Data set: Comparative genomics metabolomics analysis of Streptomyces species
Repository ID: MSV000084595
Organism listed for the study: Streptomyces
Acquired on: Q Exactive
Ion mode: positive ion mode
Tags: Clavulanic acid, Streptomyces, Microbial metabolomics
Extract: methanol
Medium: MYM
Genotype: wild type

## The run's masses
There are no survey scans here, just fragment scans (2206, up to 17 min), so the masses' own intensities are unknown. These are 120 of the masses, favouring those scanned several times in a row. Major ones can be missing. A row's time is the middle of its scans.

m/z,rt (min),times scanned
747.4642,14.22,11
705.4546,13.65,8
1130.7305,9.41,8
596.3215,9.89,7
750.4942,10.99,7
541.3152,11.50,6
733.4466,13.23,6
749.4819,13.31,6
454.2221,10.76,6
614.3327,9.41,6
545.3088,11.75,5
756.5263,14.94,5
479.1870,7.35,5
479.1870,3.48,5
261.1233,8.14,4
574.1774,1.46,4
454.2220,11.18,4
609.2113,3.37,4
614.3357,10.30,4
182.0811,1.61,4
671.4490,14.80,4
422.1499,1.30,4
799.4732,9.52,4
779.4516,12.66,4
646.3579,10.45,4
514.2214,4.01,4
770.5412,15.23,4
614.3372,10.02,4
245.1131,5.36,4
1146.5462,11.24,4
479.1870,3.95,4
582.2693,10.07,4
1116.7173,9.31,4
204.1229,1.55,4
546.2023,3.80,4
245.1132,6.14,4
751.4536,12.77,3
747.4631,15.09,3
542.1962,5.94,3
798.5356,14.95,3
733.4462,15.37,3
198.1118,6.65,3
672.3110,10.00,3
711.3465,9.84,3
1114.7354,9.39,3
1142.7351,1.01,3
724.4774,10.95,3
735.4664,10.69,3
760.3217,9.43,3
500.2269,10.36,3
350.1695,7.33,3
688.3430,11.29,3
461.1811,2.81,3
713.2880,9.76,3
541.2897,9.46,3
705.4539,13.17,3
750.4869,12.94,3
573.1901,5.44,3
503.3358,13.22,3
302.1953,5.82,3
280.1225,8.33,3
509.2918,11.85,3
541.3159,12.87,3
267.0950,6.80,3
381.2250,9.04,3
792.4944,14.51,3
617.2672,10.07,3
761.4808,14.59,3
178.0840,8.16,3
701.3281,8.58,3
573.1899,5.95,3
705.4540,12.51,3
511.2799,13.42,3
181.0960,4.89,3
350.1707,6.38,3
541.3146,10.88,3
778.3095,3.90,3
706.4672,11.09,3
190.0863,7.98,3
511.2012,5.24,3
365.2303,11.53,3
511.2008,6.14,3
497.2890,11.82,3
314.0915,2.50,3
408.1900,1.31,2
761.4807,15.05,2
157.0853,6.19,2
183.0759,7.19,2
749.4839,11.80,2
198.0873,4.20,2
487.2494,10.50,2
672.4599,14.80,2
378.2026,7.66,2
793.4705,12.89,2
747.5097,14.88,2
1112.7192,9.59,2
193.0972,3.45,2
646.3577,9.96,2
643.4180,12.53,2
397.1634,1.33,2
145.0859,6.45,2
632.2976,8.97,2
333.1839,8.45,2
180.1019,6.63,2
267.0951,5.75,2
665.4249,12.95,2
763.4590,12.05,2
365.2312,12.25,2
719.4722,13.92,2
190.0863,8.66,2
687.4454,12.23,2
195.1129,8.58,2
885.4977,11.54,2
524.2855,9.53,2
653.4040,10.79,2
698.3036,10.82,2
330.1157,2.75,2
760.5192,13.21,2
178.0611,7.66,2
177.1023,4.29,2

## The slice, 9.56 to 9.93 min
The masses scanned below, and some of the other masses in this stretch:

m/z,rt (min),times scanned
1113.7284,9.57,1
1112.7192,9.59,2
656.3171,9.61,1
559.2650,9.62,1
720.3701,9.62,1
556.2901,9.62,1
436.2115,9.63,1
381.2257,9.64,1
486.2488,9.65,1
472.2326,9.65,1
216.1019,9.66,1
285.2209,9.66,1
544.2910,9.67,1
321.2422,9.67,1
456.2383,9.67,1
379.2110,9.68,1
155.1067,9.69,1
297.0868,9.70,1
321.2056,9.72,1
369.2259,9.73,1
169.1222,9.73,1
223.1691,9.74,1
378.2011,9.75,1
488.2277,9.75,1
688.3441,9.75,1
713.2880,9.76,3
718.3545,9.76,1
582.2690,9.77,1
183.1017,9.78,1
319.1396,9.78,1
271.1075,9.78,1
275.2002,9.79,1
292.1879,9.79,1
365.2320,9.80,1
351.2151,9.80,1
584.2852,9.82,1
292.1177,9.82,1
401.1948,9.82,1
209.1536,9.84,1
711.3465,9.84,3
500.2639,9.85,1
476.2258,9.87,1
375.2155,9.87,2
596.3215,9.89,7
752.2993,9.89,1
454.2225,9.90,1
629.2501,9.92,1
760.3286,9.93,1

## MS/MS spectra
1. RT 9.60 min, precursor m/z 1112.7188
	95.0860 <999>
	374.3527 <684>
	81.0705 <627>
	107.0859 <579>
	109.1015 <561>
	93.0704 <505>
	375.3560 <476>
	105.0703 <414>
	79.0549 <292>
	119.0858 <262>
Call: [M+H-H2O]+ of C58H103N3O18; a weak lead is CNC(=N)NCCCCCC=C(C)CC(C)C1OC(=O)C(C)C(O)C=CC(C)C(O)CC(O)C(C)C(O)CCC(C)C(O)CC2(O)OC(CC(O)CC(OC(=O)CC(=O)O)CC(O)C(C)C(O)C(C)=CCCC1C)CC(O)C2O or something close to it. (p = 0.51). Class: Macrolides and analogues.
Assigned peaks:
79.0549 = C6H7+
81.0705 = C6H9+
93.0704 = C7H9+
95.0860 = C7H11+
105.0703 = C8H9+
107.0859 = C8H11+
109.1015 = C8H13+
119.0858 = C9H11+
374.3527 = C24H44N3+

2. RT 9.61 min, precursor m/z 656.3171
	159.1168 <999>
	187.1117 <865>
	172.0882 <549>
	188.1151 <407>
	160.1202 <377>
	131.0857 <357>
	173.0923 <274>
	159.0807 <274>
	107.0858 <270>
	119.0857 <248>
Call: Fragments with one fitting formula: 159.1168 C12H15+, 131.0857 C10H11+, 119.0857 C9H11+, 107.0858 C8H11+. Formula candidates: C34H46N3O10+ 0.11.

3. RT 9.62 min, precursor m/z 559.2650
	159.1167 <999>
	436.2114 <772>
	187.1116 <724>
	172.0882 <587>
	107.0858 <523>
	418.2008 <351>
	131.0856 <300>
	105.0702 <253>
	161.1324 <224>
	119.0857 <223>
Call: Tentative composition C29H39N2O9+. (p = 0.58).
Chance of each structure for C29H38N2O9 [M+H]+:
COC1=C2C(=O)C(=CC1=O)NC(=O)C(C)=CC=CC(OC)C(OC(N)=O)C(C)=CC(C)C1OC2C(C)CC1OC, p=21%
C=C1CC2=C(OC)C(=O)C=C(NC(=O)C(C)=CC=CC(OC)C(OC(N)=O)C(C)=CC(C)C(O)C(OC)C1)C2=O, p=12%
COC1=C2C=C(C)CC(OC)C(O)C(C)C=C(C)C(OC(N)=O)C(OC)C=CC=C(C)C(=O)N=C(CC1=O)C2=O, p=6%
other, p=61%
Assigned peaks:
105.0702 = C8H9+
107.0858 = C8H11+
119.0857 = C9H11+
131.0856 = C10H11+
159.1167 = C12H15+
161.1324 = C12H17+
172.0882 = C12H12O+•
187.1116 = C13H15O+
418.2008 = C26H28NO4+
436.2114 = C26H30NO5+ (loss of C3H9NO4)

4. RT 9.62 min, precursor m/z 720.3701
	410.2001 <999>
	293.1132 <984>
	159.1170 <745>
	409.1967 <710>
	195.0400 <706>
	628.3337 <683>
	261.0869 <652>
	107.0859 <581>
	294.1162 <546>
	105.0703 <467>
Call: Fragments with one fitting formula: 159.1170 C12H15+, 107.0859 C8H11+, 105.0703 C8H9+.

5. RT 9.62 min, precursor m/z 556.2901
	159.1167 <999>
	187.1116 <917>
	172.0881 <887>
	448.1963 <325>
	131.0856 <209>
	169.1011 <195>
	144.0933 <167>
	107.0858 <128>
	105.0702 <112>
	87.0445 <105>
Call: Formula candidates: C31H42NO8+ 0.86. Under C31H42NO8+: fragments: 448.1963 C23H30NO8+, 187.1116 C13H15O+, 169.1011 C13H13+, 159.1167 C12H15+, 131.0856 C10H11+, 107.0858 C8H11+, 105.0702 C8H9+, 87.0445 C4H7O2+.

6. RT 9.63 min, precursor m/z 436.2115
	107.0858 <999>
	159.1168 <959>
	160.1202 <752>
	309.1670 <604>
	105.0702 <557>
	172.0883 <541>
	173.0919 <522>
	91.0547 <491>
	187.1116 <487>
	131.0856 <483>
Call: Tentative composition C26H30NO5+. This ion alone may not settle the call. (p = 0.80).
Assigned peaks:
91.0547 = C7H7+
105.0702 = C8H9+
107.0858 = C8H11+
131.0856 = C10H11+
159.1168 = C12H15+
172.0883 = C12H12O+•
187.1116 = C13H15O+

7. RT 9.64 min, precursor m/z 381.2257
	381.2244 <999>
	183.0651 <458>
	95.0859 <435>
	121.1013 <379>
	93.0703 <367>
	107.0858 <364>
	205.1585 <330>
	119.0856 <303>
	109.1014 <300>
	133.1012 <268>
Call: Formula candidates: C21H33O6+ 0.70. Under C21H33O6+: fragment formulas: 205.1585 C14H21O+, 183.0651 C9H11O4+, 133.1012 C10H13+, 121.1013 C9H13+, 119.0856 C9H11+, 109.1014 C8H13+, 107.0858 C8H11+, 95.0859 C7H11+, 93.0703 C7H9+. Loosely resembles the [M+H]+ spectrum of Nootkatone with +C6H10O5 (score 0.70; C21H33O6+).

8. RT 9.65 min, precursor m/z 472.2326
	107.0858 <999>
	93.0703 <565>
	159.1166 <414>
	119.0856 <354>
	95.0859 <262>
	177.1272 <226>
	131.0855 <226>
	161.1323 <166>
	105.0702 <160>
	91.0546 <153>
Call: Composition C26H34NO7+; not identified further. (p = 0.94).
Assigned peaks:
91.0546 = C7H7+
93.0703 = C7H9+
95.0859 = C7H11+
105.0702 = C8H9+
107.0858 = C8H11+
119.0856 = C9H11+
131.0855 = C10H11+
159.1166 = C12H15+
161.1323 = C12H17+
177.1272 = C12H17O+

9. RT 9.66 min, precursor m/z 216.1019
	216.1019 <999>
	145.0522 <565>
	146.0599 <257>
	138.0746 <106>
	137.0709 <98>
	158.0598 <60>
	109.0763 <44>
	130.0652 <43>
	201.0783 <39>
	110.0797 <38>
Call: Composition C13H14NO2+; not identified further. (p = 0.99).
Assigned peaks:
130.0652 = C9H8N+ (loss of C4H6O2)
145.0522 = C9H7NO+•
146.0599 = C9H8NO+ (loss of C4H6O)
158.0598 = C10H8NO+ (loss of C3H6O)
216.1019 = C13H14NO2+ (precursor)

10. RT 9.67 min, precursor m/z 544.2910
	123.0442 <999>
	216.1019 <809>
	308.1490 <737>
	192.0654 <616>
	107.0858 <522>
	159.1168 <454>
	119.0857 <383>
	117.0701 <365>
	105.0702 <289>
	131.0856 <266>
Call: Composition C30H42NO8+; not identified further. (p = 0.95).
Assigned peaks:
105.0702 = C8H9+
107.0858 = C8H11+
117.0701 = C9H9+
119.0857 = C9H11+
123.0442 = C7H7O2+
131.0856 = C10H11+
159.1168 = C12H15+
192.0654 = C10H10NO3+
216.1019 = C13H14NO2+
308.1490 = C16H22NO5+

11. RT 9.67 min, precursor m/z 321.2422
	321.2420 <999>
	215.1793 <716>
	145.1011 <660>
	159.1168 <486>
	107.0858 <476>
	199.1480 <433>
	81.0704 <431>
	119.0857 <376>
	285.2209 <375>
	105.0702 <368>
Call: Composition C20H33O3+; not identified further. (p = 1.00).
Assigned peaks:
81.0704 = C6H9+
105.0702 = C8H9+
107.0858 = C8H11+
119.0857 = C9H11+
145.1011 = C11H13+ (loss of C9H20O3)
159.1168 = C12H15+ (loss of C8H18O3)
215.1793 = C16H23+ (loss of C4H10O3)
285.2209 = C20H29O+ (loss of 2 H2O)
321.2420 = C20H33O3+ (precursor)

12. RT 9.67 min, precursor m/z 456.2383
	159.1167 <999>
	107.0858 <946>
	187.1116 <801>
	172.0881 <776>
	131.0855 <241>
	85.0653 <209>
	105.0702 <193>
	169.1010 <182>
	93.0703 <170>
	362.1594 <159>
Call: Tentative composition C26H34NO6+. (p = 0.79).
Chance of each structure for C26H33NO6 [M+H]+:
COC1C=CC=CC=CCC(O)C(C)C(O)C(C)=CCCC2=CC(=O)C=C(NC(=O)C1)C2=O, p=10%
other, p=90%
Assigned peaks:
85.0653 = C5H9O+
93.0703 = C7H9+
105.0702 = C8H9+
107.0858 = C8H11+
131.0855 = C10H11+
159.1167 = C12H15+
169.1010 = C13H13+
172.0881 = C12H12O+•
187.1116 = C13H15O+
362.1594 = C19H24NO6+ (loss of C7H10)

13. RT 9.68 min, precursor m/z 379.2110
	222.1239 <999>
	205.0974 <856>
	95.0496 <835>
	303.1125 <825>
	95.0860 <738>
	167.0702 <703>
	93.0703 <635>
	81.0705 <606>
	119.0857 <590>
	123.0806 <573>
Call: Likely formula C21H30O6 ([M+H]+, ion C21H31O6+). (p = 0.84).
Assigned peaks:
81.0705 = C6H9+
93.0703 = C7H9+
95.0496 = C6H7O+
95.0860 = C7H11+
119.0857 = C9H11+
123.0806 = C8H11O+
167.0702 = C9H11O3+

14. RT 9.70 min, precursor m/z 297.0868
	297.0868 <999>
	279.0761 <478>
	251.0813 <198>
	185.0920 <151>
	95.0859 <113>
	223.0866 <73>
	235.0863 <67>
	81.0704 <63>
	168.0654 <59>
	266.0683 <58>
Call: Likely formula C16H12N2O4 ([M+H]+, ion C16H13N2O4+). (p = 0.72).
Assigned peaks:
223.0866 = C14H11N2O+ (loss of C2H2O3)
235.0863 = C15H11N2O+ (loss of CH2O3)
251.0813 = C15H11N2O2+ (loss of CH2O2)
266.0683 = C15H10N2O3+•
279.0761 = C16H11N2O3+ (loss of H2O)
297.0868 = C16H13N2O4+ (precursor)

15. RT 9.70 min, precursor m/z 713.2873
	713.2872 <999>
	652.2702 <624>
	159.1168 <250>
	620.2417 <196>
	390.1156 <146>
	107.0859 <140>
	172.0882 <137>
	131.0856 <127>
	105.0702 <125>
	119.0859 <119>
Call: Fragments with one fitting formula: 159.1168 C12H15+, 131.0856 C10H11+, 119.0859 C9H11+, 107.0859 C8H11+, 105.0702 C8H9+.

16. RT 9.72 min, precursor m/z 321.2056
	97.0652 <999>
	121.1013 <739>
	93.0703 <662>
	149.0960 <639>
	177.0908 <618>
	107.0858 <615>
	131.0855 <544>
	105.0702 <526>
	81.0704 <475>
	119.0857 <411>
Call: Composition C19H29O4+; not identified further. (p = 1.00).
Assigned peaks:
81.0704 = C6H9+
93.0703 = C7H9+
97.0652 = C6H9O+
105.0702 = C8H9+
107.0858 = C8H11+
119.0857 = C9H11+
121.1013 = C9H13+
131.0855 = C10H11+ (loss of C9H18O4)
149.0960 = C10H13O+ (loss of C9H16O3)
177.0908 = C11H13O2+ (loss of C8H16O2)

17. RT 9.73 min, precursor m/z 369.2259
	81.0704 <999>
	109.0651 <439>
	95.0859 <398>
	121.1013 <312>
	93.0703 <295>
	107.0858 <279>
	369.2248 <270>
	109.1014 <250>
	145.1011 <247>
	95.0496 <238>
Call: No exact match. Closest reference: FA 18:2;O3 ([M+H-H2O]+ 311.2217), shifted by +58.0055 (+C2H2O2). That gives C20H33O6+. The formula is firmer than the structure.
Assigned peaks:
81.0704 = C6H9+
93.0703 = C7H9+
95.0496 = C6H7O+
95.0859 = C7H11+
107.0858 = C8H11+
109.0651 = C7H9O+
109.1014 = C8H13+
121.1013 = C9H13+
145.1011 = C11H13+
369.2248 = C20H33O6+ (precursor)

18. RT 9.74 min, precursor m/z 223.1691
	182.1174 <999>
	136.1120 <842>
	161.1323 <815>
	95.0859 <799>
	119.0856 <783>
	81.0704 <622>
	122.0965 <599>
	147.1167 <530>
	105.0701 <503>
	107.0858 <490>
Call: Composition C14H23O2+; not identified further. (p = 0.97).
Chance of each structure for C14H22O2 [M+H]+:
Kobusone, CC1(C)CC2C(=O)CCC3OC3(C)CCC21, p=14%
7,7,11-trimethyl-12-oxabicyclo[9.1.0]dodec-5-en-4-one, CC1(C)C=CC(=O)CCC2OC2(C)CCC1, p=7%
C=C1CCC2C(CC2(C)C)C(=O)CCC1O, p=5%
other, p=74%
Assigned peaks:
81.0704 = C6H9+ (loss of C8H14O2)
95.0859 = C7H11+ (loss of C7H12O2)
105.0701 = C8H9+ (loss of C6H14O2)
107.0858 = C8H11+ (loss of C6H12O2)
119.0856 = C9H11+ (loss of C5H12O2)
147.1167 = C11H15+ (loss of C3H8O2)
161.1323 = C12H17+ (loss of C2H6O2)

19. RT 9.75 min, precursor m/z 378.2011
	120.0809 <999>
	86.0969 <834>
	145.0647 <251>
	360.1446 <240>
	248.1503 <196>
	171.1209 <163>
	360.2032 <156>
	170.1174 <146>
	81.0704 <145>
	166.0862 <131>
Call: Tentative composition C19H28N3O5+. A better scan would help confirm this. (p = 0.72).
Assigned peaks:
81.0704 = C6H9+
86.0969 = C5H12N+
120.0809 = C8H10N+
145.0647 = C10H9O+
166.0862 = C9H12NO2+
170.1174 = C9H16NO2+
248.1503 = C11H22NO5+ (loss of C8H6N2)

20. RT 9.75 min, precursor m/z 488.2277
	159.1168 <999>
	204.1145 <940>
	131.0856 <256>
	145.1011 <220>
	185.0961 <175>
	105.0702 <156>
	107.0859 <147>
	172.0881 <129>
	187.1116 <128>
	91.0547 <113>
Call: Formula candidates: C26H34NO8+ 0.89. Under C26H34NO8+: peaks explained: 187.1116 C13H15O+, 185.0961 C13H13O+, 159.1168 C12H15+, 145.1011 C11H13+, 131.0856 C10H11+, 107.0859 C8H11+, 105.0702 C8H9+, 91.0547 C7H7+.

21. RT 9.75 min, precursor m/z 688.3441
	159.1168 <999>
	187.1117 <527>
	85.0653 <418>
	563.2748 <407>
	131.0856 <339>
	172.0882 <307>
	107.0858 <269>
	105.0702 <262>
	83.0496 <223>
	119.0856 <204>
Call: Fragments with one fitting formula: 159.1168 C12H15+, 131.0856 C10H11+, 119.0856 C9H11+, 107.0858 C8H11+, 105.0702 C8H9+, 85.0653 C5H9O+, 83.0496 C5H7O+.

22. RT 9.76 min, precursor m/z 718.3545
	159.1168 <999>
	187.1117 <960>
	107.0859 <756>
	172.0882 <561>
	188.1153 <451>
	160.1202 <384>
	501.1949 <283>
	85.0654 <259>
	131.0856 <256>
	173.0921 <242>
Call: Tentative composition C37H48N7O8+. (p = 0.58).
Chance of each structure for C37H47N7O8 [M+H]+:
COC1C=CC=C(C)C(=O)NC2=CC(=O)C(NCCn3cc(-c4ccccn4)nn3)=C(CC(C)CC(OC)C(O)C(C)C=C(C)C1OC(N)=O)C2=O, p=38%
other, p=62%
Assigned peaks:
85.0654 = C5H9O+
107.0859 = C8H11+
131.0856 = C10H11+
159.1168 = C12H15+
172.0882 = C12H12O+•
187.1117 = C13H15O+

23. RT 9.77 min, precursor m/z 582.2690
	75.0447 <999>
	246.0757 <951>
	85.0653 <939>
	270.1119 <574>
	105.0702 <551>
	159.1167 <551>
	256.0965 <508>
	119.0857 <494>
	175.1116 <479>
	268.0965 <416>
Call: Formula candidates: C32H40NO9+ 0.65. Under C32H40NO9+: assigned product ions: 270.1119 C16H16NO3+, 268.0965 C16H14NO3+, 256.0965 C15H14NO3+, 246.0757 C13H12NO4+, 175.1116 C12H15O+, 159.1167 C12H15+, 119.0857 C9H11+, 105.0702 C8H9+, 85.0653 C5H9O+, 75.0447 C3H7O2+.

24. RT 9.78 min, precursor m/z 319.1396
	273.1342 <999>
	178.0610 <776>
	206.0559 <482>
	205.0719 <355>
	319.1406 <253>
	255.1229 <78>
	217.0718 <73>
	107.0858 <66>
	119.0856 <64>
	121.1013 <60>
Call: Likely formula C15H18N4O4 ([M+H]+, ion C15H19N4O4+). (p = 0.93). Class: Carboxylic acids and derivatives.
Chance of each structure for C15H18N4O4 [M+H]+:
CCC(C)C(NC(=O)c1ccc2nc(C)[nH]c(=O)c2n1)C(=O)O (in silico), p=15%
other, p=85%
Assigned peaks:
107.0858 = C8H11+
119.0856 = C9H11+
121.1013 = C9H13+ (loss of C6H6N4O4)
178.0610 = C8H8N3O2+ (loss of C7H11NO2)
205.0719 = C9H9N4O2+ (loss of C6H10O2)
206.0559 = C9H8N3O3+ (loss of C6H11NO)
217.0718 = C10H9N4O2+ (loss of C5H10O2)
273.1342 = C14H17N4O2+ (loss of CH2O2)
319.1406 = C15H19N4O4+ (precursor)

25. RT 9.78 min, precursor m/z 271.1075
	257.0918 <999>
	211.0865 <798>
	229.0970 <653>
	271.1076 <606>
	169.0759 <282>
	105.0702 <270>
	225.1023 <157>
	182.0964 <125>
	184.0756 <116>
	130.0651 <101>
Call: Likely formula C15H14N2O3 ([M+H]+, ion C15H15N2O3+). (p = 0.90).
Chance of each structure for C15H14N2O3 [M+H]+:
Sphecoline C, COC(=O)c1cc2c([nH]c3ccccc32)c(C(C)O)n1, p=13%
COC(=O)c1cc2c([nH]c3ccccc32)c(CCO)n1 (in silico), p=4%
other, p=83%
Assigned peaks:
105.0702 = C8H9+ (loss of C7H6N2O3)
130.0651 = C9H8N+ (loss of C6H7NO3)
169.0759 = C11H9N2+ (loss of C4H6O3)
182.0964 = C13H12N+ (loss of C2H3NO3)
184.0756 = C12H10NO+ (loss of C3H5NO2)
211.0865 = C13H11N2O+ (loss of C2H4O2)
225.1023 = C14H13N2O+ (loss of CH2O2)
229.0970 = C13H13N2O2+ (loss of C2H2O)
257.0918 = C14H13N2O3+ (loss of CH2)
271.1076 = C15H15N2O3+ (precursor)

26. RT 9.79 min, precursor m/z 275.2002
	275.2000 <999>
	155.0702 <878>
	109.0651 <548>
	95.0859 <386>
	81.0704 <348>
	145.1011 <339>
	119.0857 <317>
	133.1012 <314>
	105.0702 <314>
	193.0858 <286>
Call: Composition C18H27O2+; not identified further. (p = 1.00).
Assigned peaks:
81.0704 = C6H9+ (loss of C12H18O2)
95.0859 = C7H11+ (loss of C11H16O2)
105.0702 = C8H9+ (loss of C10H18O2)
109.0651 = C7H9O+ (loss of C11H18O)
119.0857 = C9H11+ (loss of C9H16O2)
133.1012 = C10H13+ (loss of C8H14O2)
145.1011 = C11H13+ (loss of C7H14O2)
275.2000 = C18H27O2+ (precursor)

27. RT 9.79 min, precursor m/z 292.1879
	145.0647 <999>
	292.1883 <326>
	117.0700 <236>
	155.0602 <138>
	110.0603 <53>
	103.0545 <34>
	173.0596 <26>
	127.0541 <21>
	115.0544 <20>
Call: Fragments with one fitting formula: 110.0603 C6H8NO+.

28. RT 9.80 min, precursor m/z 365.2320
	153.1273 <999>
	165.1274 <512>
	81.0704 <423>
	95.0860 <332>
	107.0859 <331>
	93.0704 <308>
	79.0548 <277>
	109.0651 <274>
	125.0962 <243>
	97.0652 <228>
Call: Composition C21H33O5+; not identified further. (p = 1.00).
Assigned peaks:
79.0548 = C6H7+
81.0704 = C6H9+
93.0704 = C7H9+
95.0860 = C7H11+
97.0652 = C6H9O+
107.0859 = C8H11+
109.0651 = C7H9O+
125.0962 = C8H13O+
153.1273 = C10H17O+
165.1274 = C11H17O+

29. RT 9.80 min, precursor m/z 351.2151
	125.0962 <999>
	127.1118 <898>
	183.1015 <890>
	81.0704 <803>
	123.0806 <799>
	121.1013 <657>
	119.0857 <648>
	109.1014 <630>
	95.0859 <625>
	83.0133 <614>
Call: Tentative composition C20H31O5+. A better scan would help confirm this. (p = 0.58).
Assigned peaks:
81.0704 = C6H9+
83.0133 = C4H3O2+
95.0859 = C7H11+
109.1014 = C8H13+
119.0857 = C9H11+
121.1013 = C9H13+
123.0806 = C8H11O+
125.0962 = C8H13O+
127.1118 = C8H15O+
183.1015 = C10H15O3+ (loss of C10H16O2)

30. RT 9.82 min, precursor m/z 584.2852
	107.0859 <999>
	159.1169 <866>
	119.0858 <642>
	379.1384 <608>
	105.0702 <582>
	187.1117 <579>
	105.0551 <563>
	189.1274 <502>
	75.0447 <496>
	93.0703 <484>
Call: Formula candidates: C32H42NO9+ 0.72. Under C32H42NO9+: assigned ions: 379.1384 C19H23O8+, 189.1274 C13H17O+, 187.1117 C13H15O+, 159.1169 C12H15+, 119.0858 C9H11+, 107.0859 C8H11+, 105.0702 C8H9+, 105.0551 C4H9O3+, 93.0703 C7H9+, 75.0447 C3H7O2+.

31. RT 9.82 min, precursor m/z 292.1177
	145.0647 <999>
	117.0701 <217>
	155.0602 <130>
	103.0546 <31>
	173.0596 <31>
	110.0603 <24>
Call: Tentative composition C15H18NO5+. (p = 0.90).
Assigned peaks:
117.0701 = C9H9+ (loss of C6H9NO5)
145.0647 = C10H9O+ (loss of C5H9NO4)

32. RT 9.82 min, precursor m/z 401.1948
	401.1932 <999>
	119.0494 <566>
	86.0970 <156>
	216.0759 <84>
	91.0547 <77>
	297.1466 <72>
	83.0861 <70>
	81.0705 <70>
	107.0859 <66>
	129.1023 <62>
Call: Fragments with one fitting formula: 129.1023 C6H13N2O+, 107.0859 C8H11+, 91.0547 C7H7+, 86.0970 C5H12N+, 83.0861 C6H11+, 81.0705 C6H9+. Often a marker: 86.0970 (leucine or isoleucine immonium); isomers are possible.

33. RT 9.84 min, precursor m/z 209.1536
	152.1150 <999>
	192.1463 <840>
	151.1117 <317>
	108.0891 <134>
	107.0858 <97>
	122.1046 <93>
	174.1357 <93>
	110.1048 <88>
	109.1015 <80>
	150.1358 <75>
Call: Likely formula C13H20O2 ([M+H]+, ion C13H21O2+). Some main peaks are unassigned, so the spectrum may be mixed.

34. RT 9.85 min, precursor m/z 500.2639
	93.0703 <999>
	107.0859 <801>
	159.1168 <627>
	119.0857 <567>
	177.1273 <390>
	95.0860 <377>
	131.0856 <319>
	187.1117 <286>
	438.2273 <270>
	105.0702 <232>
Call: Composition C28H38NO7+; not identified further. (p = 0.90).
Assigned peaks:
93.0703 = C7H9+
95.0860 = C7H11+
105.0702 = C8H9+
107.0859 = C8H11+
119.0857 = C9H11+
131.0856 = C10H11+
159.1168 = C12H15+
177.1273 = C12H17O+
187.1117 = C13H15O+
438.2273 = C26H32NO5+ (loss of C2H6O2)

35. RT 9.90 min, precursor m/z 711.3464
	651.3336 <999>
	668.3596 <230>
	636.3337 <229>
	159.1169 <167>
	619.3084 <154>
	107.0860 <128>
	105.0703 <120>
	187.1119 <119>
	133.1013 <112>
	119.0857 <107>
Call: Fragments with one fitting formula: 159.1169 C12H15+, 133.1013 C10H13+, 119.0857 C9H11+, 107.0860 C8H11+, 105.0703 C8H9+.

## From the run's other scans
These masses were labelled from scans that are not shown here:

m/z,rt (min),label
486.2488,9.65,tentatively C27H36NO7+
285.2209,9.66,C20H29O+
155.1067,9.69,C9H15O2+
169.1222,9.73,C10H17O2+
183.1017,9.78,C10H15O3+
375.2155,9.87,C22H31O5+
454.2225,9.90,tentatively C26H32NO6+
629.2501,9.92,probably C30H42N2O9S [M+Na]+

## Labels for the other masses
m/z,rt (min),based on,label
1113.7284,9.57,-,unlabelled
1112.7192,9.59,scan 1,"tentatively CNC(=N)NCCCCCC=C(C)CC(C)C1OC(=O)C(C)C(O)C=CC(C)C(O)CC(O)C(C)C(O)CCC(C)C(O)CC2(O)OC(CC(O)CC(OC(=O)CC(=O)O)CC(O)C(C)C(O)C(C)=CCCC1C)CC(O)C2O or an isomer, C58H103N3O18 [M+H-H2O]+"
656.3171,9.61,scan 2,unlabelled
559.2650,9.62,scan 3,tentatively C29H39N2O9+
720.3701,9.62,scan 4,unlabelled
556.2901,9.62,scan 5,unlabelled
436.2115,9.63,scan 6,tentatively C26H30NO5+
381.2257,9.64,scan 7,unlabelled
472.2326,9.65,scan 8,C26H34NO7+
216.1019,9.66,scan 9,C13H14NO2+
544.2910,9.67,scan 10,C30H42NO8+
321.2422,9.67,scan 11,C20H33O3+
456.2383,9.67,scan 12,tentatively C26H34NO6+
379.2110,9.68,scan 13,probably C21H30O6 [M+H]+
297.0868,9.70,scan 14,probably C16H12N2O4 [M+H]+
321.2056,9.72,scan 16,C19H29O4+
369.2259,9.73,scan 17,C20H33O6+
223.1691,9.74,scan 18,C14H23O2+
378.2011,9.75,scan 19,tentatively C19H28N3O5+
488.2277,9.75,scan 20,unlabelled
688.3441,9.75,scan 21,unlabelled
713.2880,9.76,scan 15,unlabelled
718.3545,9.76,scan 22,tentatively C37H48N7O8+
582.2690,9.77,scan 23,unlabelled
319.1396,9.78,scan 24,probably C15H18N4O4 [M+H]+
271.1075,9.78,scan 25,probably C15H14N2O3 [M+H]+
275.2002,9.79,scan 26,C18H27O2+
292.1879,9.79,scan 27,unlabelled
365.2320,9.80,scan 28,C21H33O5+
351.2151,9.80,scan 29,tentatively C20H31O5+
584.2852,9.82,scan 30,unlabelled
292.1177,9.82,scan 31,tentatively C15H18NO5+
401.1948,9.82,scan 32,unlabelled
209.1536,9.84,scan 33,probably C13H20O2 [M+H]+ (the spectrum may be mixed)
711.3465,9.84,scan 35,unlabelled
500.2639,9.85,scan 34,C28H38NO7+
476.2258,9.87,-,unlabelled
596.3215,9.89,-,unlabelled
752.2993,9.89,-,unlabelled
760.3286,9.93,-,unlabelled